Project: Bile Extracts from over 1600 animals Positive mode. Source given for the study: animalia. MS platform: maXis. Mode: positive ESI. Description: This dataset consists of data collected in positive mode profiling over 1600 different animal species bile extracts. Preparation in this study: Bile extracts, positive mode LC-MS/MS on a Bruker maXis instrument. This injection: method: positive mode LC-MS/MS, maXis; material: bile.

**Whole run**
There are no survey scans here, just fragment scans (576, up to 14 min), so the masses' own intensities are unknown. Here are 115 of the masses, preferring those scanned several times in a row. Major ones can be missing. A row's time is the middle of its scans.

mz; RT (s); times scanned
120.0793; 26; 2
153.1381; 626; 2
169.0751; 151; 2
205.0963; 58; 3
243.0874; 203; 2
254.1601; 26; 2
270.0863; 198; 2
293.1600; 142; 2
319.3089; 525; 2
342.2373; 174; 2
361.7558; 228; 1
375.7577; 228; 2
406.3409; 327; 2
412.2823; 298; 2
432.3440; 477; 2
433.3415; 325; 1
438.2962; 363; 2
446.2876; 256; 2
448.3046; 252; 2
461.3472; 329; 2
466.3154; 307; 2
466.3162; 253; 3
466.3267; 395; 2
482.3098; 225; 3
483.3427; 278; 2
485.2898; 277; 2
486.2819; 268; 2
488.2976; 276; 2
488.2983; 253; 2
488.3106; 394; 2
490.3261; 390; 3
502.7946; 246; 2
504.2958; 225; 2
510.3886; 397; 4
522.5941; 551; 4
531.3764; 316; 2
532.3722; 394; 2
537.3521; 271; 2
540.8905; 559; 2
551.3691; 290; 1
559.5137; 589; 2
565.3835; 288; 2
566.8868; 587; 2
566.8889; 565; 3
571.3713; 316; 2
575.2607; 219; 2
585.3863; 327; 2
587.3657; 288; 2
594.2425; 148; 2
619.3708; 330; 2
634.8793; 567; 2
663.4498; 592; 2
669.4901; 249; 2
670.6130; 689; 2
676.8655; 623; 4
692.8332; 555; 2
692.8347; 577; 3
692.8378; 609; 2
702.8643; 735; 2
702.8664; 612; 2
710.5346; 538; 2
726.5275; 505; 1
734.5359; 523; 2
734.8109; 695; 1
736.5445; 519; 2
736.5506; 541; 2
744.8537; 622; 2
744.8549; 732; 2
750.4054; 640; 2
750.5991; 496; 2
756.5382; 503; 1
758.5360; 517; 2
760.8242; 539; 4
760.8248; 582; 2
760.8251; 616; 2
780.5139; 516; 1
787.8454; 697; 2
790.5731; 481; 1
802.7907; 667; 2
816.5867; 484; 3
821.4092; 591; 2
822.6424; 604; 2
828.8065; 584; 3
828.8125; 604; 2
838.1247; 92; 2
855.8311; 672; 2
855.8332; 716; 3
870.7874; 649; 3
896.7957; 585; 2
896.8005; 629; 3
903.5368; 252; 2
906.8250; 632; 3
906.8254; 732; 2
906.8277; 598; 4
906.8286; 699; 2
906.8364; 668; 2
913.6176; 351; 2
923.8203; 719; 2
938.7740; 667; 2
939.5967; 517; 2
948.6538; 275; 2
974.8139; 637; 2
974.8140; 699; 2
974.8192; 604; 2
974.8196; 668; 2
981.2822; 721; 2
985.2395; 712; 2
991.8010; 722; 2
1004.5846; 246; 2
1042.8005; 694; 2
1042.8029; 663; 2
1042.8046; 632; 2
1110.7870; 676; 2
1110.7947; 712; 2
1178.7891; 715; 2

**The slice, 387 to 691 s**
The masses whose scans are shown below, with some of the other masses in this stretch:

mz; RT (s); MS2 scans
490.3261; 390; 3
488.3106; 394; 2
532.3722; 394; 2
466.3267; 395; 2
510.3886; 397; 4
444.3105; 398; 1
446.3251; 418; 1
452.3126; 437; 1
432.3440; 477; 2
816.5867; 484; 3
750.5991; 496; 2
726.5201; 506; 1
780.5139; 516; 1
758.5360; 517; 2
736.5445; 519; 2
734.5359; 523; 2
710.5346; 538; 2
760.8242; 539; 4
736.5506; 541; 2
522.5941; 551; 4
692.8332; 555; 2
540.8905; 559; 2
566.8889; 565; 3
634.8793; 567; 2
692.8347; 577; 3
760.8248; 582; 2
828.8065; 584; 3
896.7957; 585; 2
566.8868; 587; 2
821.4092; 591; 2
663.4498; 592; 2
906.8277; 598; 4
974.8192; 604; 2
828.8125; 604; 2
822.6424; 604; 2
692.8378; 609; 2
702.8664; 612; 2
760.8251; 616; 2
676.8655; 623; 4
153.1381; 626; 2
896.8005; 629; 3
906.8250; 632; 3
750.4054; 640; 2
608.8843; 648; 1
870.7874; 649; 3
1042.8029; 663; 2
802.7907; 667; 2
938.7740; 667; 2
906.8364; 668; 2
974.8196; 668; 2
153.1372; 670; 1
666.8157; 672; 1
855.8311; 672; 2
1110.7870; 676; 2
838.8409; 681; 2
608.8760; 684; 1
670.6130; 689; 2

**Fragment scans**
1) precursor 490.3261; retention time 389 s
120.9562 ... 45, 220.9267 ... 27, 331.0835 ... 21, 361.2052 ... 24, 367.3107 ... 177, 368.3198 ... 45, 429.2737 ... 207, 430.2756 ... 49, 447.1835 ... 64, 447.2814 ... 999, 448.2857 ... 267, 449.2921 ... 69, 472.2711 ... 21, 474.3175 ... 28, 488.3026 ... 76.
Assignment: Probably LPE O-18:0, C23H50NO6P, as [M+Na]+. Estimated probability 0.79.
Annotated peaks: 429.2737 = C21H43NaO5P+ | 447.2814 = C21H45NaO6P+

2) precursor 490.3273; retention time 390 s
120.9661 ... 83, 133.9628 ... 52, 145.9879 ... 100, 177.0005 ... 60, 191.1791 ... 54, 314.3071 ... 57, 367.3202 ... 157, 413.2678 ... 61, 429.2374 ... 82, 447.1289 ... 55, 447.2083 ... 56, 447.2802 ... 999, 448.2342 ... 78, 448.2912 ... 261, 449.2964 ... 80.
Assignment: A weak lead: LPE O-18:0, C23H50NO6P, [M+Na]+. Estimated probability 0.53.
Annotated peaks: 191.1791 = C14H23+ | 447.2802 = C21H45NaO6P+

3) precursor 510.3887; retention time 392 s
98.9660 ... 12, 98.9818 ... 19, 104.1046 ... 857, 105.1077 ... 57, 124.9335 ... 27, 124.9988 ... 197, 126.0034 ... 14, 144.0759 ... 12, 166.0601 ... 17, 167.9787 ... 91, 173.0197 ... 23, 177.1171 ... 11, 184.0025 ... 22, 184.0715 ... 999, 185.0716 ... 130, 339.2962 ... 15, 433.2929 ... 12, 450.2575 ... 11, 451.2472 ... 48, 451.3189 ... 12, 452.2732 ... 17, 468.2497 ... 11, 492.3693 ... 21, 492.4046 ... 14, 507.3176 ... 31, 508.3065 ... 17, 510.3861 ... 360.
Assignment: A weak lead: LPC O-18:0, C26H56NO6P, [M+H]+. A better scan would help confirm this. Estimated probability 0.66.
Annotated peaks: 124.9988 = C2H6O4P+ | 184.0715 = C5H15NO4P+ | 510.3861 = precursor

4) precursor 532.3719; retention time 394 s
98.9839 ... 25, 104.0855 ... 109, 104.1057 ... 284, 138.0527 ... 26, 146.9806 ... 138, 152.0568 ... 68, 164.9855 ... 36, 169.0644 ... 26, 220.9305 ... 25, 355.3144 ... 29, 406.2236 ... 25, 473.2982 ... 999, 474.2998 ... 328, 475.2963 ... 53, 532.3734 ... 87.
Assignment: Elutes with scan 3, and the two masses fit one molecule, C26H56NO6P, as [M+H]+ there and [M+Na]+ here. Probably LPC O-18:0, C26H56NO6P, as [M+Na]+. Estimated probability 0.78.
Annotated peaks: 104.1057 = C5H14NO+ | 146.9806 = C2H5NaO4P+ | 473.2982 = C23H47NaO6P+ | 532.3734 = precursor

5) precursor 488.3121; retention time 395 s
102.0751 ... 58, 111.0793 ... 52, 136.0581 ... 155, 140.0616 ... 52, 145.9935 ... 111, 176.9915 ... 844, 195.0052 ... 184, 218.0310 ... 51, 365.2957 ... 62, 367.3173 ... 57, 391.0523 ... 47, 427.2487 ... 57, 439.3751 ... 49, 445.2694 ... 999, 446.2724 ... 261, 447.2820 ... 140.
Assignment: A weak lead: LPE O-18:1, C23H48NO6P, [M+Na]+. Estimated probability 0.70.
Annotated peaks: 111.0793 = C7H11O+ | 176.9915 = C3H7NaO5P+ | 367.3173 = C21H44NaO3+ | 445.2694 = C21H43NaO6P+

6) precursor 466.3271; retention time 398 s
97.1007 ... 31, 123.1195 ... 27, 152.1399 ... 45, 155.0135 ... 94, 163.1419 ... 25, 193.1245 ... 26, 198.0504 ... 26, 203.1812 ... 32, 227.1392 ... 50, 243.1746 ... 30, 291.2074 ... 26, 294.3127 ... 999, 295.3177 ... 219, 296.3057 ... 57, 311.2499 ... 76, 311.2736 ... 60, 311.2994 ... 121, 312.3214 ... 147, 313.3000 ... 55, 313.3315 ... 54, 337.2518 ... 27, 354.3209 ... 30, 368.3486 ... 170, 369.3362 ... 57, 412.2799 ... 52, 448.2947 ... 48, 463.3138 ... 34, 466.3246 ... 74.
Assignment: Comes out with scan 5, and together they fit one molecule, C23H48NO6P, as [M+Na]+ there and [M+H]+ here. Probably LPE O-18:1, C23H48NO6P, as [M+H]+. Estimated probability 0.74.
Annotated peaks: 227.1392 = C9H24O4P+ | 294.3127 = C20H40N+ | 368.3486 = C23H46NO2+ | 369.3362 = C23H45O3+ | 412.2799 = C19H43NO6P+ | 466.3246 = precursor

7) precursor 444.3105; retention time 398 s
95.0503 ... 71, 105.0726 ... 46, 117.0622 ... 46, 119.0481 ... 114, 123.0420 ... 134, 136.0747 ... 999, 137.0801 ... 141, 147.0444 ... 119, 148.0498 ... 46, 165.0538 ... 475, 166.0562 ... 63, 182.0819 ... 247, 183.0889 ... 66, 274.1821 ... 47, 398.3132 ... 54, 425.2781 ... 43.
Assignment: Lipid FA 18:2 amide of tyrosine (C27H41NO4, [M+H]+), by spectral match. Belongs to N-acyl amide.
Annotated peaks: 119.0481 = C8H7O+ | 123.0420 = C7H7O2+ | 136.0747 = C8H10NO+ | 147.0444 = C9H7O2+ | 165.0538 = C9H9O3+ | 182.0819 = C9H12NO3+

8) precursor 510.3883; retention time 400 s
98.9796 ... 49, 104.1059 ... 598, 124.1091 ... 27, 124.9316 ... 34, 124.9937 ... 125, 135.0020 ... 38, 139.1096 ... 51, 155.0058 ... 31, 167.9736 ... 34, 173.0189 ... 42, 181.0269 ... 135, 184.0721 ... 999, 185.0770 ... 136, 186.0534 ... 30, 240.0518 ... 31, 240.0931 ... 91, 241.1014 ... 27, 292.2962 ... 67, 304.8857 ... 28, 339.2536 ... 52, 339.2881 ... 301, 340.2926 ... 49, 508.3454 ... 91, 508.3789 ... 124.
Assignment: Elutes with scan 4, and the two masses fit one molecule, C26H56NO6P, as [M+Na]+ there and [M+H]+ here. A weak lead: LPC O-18:0, C26H56NO6P, [M+H]+. Estimated probability 0.69.
Annotated peaks: 104.1059 = C5H14NO+ | 139.1096 = C9H15O+ | 173.0189 = C3H10O6P+ | 184.0721 = C5H15NO4P+

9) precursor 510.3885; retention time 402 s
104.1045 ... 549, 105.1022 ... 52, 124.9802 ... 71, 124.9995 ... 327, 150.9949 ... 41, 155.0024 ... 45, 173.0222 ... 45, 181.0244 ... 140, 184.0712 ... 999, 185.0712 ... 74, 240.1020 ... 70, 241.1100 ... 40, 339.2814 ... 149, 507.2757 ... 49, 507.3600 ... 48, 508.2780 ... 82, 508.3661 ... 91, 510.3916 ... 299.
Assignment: Comes out with scan 4, and together they fit one molecule, C26H56NO6P, as [M+Na]+ there and [M+H]+ here. Probably LPC O-18:0, C26H56NO6P, as [M+H]+. Estimated probability 0.72.
Annotated peaks: 124.9995 = C2H6O4P+ | 181.0244 = C5H10O5P+ | 184.0712 = C5H15NO4P+ | 510.3916 = precursor

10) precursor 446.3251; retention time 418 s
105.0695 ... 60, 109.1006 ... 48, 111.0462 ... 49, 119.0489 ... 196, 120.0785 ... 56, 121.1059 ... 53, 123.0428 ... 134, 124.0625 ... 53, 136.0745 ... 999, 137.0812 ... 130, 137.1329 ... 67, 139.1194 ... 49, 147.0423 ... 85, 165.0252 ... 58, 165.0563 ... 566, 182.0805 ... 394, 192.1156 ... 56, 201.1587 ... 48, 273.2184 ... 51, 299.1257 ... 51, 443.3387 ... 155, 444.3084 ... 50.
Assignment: Composition C27H44NO4+; not identified further. Estimated probability 1.00. Likely class: Carboxylic acids and derivatives.
Annotated peaks: 105.0695 = C8H9+ | 109.1006 = C8H13+ | 119.0489 = C8H7O+ | 123.0428 = C7H7O2+ | 136.0745 = C8H10NO+ | 137.0812 = C5H13O4+ | 137.1329 = C10H17+ | 147.0423 = C9H7O2+ | 182.0805 = C9H12NO3+ | 273.2184 = C19H29O+

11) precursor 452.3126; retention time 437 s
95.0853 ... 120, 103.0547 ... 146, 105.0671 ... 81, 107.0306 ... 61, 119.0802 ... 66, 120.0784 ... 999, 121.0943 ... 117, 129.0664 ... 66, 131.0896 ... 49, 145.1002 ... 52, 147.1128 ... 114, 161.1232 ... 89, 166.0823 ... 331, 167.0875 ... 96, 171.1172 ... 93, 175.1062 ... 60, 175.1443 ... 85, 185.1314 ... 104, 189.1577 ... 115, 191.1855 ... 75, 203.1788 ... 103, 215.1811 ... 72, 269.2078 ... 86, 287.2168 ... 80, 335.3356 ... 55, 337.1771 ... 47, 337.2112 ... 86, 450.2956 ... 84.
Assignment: Composition C29H42NO3+; not identified further. Estimated probability 0.90. Likely class: Carboxylic acids and derivatives.
Annotated peaks: 95.0853 = C7H11+ | 103.0547 = C8H7+ | 145.1002 = C11H13+ | 171.1172 = C13H15+ | 185.1314 = C14H17+ | 203.1788 = C15H23+ | 269.2078 = C16H29O3+ | 337.1771 = C22H25O3+

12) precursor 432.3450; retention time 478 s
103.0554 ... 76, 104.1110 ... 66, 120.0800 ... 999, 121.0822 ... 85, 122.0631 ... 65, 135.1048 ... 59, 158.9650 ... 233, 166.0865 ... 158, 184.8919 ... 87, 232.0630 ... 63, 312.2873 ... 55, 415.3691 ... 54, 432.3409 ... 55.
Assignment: Tentatively N-Stearoyl phenylalanine, CCCCCCCCCCCCCCCCCC(=O)NC(Cc1ccccc1)C(=O)O or a related isomer (C27H45NO3, [M+H]+). Estimated probability 0.60. Likely class: Carboxylic acids and derivatives. A better scan would help confirm this.
Annotated peaks: 120.0800 = C8H10N+ | 166.0865 = C9H12NO2+ | 312.2873 = C19H38NO2+ | 432.3409 = precursor

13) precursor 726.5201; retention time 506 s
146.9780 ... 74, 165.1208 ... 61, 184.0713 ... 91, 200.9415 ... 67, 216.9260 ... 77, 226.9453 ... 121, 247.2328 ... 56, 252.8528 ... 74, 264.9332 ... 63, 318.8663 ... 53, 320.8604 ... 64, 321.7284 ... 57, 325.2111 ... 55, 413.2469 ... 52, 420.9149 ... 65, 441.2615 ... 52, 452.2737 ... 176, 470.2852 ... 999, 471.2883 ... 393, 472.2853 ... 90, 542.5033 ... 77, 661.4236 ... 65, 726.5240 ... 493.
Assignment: Best ion formula, uncertain: C42H73NNaO7+. This ion alone may not settle the call. Estimated probability 0.73.
Annotated peaks: 184.0713 = C10H11NNaO+ | 325.2111 = C20H30NaO2+ | 413.2469 = C20H38NaO7+ | 441.2615 = C25H38NaO5+ | 452.2737 = C26H39NNaO4+ | 470.2852 = C26H41NNaO5+ | 726.5240 = precursor

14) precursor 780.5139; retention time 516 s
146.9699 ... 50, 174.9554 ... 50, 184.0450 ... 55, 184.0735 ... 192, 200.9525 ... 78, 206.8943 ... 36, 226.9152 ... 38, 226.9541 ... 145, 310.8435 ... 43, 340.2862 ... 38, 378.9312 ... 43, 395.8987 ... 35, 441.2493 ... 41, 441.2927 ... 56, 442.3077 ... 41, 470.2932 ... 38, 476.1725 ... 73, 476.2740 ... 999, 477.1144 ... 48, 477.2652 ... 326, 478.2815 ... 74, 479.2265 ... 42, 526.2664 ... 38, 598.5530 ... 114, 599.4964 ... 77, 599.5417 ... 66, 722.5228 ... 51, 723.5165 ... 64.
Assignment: A weak lead: PS 37:4, C43H76NO10P, [M+H-H2O]+. Estimated probability 0.64.
Annotated peaks: 442.3077 = C24H45NO4P+ | 476.2740 = C23H43NO7P+ | 598.5530 = C40H72NO2+ | 599.5417 = C40H71O3+

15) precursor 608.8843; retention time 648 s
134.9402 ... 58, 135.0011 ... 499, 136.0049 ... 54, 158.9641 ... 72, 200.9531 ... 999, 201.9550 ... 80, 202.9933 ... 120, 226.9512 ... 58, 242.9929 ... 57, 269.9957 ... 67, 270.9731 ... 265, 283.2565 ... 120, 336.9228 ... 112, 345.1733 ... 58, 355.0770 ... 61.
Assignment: Reads as inorganic or metal-containing ion. Estimated probability 0.80.

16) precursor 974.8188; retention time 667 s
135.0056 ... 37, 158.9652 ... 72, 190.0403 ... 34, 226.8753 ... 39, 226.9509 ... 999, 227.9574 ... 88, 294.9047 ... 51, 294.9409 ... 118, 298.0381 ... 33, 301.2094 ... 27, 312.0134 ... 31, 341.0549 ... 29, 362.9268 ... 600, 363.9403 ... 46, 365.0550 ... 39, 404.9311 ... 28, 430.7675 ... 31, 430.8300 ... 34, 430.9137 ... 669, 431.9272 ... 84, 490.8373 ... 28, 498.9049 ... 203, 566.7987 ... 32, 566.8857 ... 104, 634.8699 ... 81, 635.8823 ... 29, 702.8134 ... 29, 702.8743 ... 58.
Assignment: Best ion formula, uncertain: C63H108NO6+. A better scan would help confirm this. Some main peaks are unassigned, so the spectrum may be mixed.

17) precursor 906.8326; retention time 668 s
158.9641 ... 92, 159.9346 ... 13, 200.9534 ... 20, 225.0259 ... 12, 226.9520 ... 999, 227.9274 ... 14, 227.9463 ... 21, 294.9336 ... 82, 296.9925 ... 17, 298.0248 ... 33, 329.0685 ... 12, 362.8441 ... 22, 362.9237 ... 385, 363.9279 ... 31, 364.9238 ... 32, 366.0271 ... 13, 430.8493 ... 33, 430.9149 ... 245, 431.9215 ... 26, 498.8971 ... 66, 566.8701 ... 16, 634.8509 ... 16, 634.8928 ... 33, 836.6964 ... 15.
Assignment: Probably not a sample metabolite as such: salt cluster ion, C13H9O22F6Na12+. A better scan would help confirm this. Estimated probability 0.61.

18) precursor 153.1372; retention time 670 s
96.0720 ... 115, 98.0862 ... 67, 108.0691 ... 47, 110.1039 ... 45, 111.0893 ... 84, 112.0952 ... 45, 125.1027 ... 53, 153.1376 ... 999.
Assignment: Composition C9H17N2+; not identified further. A better scan would help confirm this.

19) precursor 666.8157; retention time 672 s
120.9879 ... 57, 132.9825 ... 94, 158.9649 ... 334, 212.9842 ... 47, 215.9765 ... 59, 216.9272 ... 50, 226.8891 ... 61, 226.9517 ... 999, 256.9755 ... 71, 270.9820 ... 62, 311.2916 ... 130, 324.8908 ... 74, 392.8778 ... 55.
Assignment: Reads as inorganic or metal-containing ion. A better scan would help confirm this. Estimated probability 0.75.

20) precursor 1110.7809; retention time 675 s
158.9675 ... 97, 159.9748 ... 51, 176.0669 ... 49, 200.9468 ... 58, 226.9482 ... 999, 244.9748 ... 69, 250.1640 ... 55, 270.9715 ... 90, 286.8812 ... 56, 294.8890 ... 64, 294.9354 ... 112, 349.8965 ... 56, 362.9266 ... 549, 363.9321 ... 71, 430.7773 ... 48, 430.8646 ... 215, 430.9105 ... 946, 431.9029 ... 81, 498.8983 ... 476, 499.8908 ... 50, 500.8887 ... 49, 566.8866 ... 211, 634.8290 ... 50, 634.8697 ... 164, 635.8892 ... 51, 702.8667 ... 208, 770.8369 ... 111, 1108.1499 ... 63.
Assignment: Reads as salt cluster ion. Estimated probability 0.90.

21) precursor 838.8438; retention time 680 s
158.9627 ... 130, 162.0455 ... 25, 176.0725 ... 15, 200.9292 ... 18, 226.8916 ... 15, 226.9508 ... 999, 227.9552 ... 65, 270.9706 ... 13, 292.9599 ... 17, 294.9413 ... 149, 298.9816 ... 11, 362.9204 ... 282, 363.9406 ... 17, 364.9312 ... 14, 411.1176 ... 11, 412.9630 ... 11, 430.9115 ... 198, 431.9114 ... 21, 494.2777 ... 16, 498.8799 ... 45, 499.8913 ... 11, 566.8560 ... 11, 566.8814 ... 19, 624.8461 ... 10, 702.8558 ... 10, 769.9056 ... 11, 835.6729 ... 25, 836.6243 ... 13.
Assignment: Reads as salt cluster ion. Estimated probability 0.89.

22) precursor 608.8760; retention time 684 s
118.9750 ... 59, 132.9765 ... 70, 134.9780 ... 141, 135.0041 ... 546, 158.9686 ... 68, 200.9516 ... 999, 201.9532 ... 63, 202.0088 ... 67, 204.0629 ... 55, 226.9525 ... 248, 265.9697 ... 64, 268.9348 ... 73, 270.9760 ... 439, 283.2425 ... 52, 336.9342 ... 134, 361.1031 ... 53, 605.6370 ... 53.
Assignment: Reads as inorganic or metal-containing ion. Estimated probability 0.80.

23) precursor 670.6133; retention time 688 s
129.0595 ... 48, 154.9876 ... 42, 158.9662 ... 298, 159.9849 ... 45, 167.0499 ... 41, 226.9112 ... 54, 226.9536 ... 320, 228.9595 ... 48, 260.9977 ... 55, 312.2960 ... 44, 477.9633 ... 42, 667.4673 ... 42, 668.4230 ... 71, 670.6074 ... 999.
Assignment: Reads as inorganic or metal-containing ion. A better scan would help confirm this. Estimated probability 0.68.

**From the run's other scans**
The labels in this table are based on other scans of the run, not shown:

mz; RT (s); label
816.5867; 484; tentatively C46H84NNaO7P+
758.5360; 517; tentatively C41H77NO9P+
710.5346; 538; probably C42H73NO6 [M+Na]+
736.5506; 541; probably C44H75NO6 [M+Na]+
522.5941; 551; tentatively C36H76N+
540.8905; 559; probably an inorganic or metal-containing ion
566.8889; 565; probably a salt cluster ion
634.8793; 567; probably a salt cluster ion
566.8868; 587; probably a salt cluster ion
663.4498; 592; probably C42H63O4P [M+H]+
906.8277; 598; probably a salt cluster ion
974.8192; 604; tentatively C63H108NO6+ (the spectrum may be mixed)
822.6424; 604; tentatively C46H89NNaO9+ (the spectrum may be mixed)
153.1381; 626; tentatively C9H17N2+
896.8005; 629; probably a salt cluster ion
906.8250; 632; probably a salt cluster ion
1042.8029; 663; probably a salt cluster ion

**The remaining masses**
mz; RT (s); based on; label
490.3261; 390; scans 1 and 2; likely LPE O-18:0, C23H50NO6P [M+Na]+
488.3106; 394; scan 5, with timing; probably [M+Na]+ of the molecule that gives 466.3267 (likely LPE O-18:1)
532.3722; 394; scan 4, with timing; probably [M+Na]+ of the molecule that gives 510.3886 (likely LPC O-18:0)
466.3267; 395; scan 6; likely LPE O-18:1, C23H48NO6P [M+H]+
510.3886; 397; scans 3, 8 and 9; likely LPC O-18:0, C26H56NO6P [M+H]+
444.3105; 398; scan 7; putatively FA 18:2 amide of tyrosine, C27H41NO4 [M+H]+
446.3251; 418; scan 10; C27H44NO4+
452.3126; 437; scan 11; C29H42NO3+
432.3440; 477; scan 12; tentatively N-Stearoyl phenylalanine or an isomer, C27H45NO3 [M+H]+
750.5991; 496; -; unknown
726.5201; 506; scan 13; tentatively C42H73NNaO7+
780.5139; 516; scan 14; tentatively PS 37:4, C43H76NO10P [M+H-H2O]+
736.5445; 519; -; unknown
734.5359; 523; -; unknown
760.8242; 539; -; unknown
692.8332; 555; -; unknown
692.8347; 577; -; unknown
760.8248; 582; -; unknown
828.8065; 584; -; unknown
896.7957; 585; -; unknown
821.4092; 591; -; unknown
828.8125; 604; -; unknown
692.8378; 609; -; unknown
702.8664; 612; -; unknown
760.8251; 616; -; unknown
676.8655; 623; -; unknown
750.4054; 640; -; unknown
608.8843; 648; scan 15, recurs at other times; probably an inorganic or metal-containing ion (perhaps background, or a peak's tail)
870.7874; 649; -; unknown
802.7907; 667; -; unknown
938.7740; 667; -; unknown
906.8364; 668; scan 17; probably a salt cluster ion
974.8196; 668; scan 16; tentatively C63H108NO6+ (the spectrum may be mixed)
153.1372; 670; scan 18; probably C9H17N2+
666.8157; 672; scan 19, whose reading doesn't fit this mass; unknown
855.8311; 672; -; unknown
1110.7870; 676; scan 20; probably a salt cluster ion
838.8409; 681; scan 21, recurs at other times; probably a salt cluster ion (perhaps background, or a peak's tail)
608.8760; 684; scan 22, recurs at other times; probably an inorganic or metal-containing ion (perhaps background, or a peak's tail)
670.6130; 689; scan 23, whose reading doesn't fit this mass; unknown

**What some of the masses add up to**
- At 395 s, 2 masses probably come from one molecule, likely LPE O-18:1 (C23H48NO6P): 466.3267 [M+H]+ and 488.3106 [M+Na]+.
- At 397 s, 2 masses probably come from one molecule, likely LPC O-18:0 (C26H56NO6P): 510.3886 [M+H]+ and 532.3722 [M+Na]+.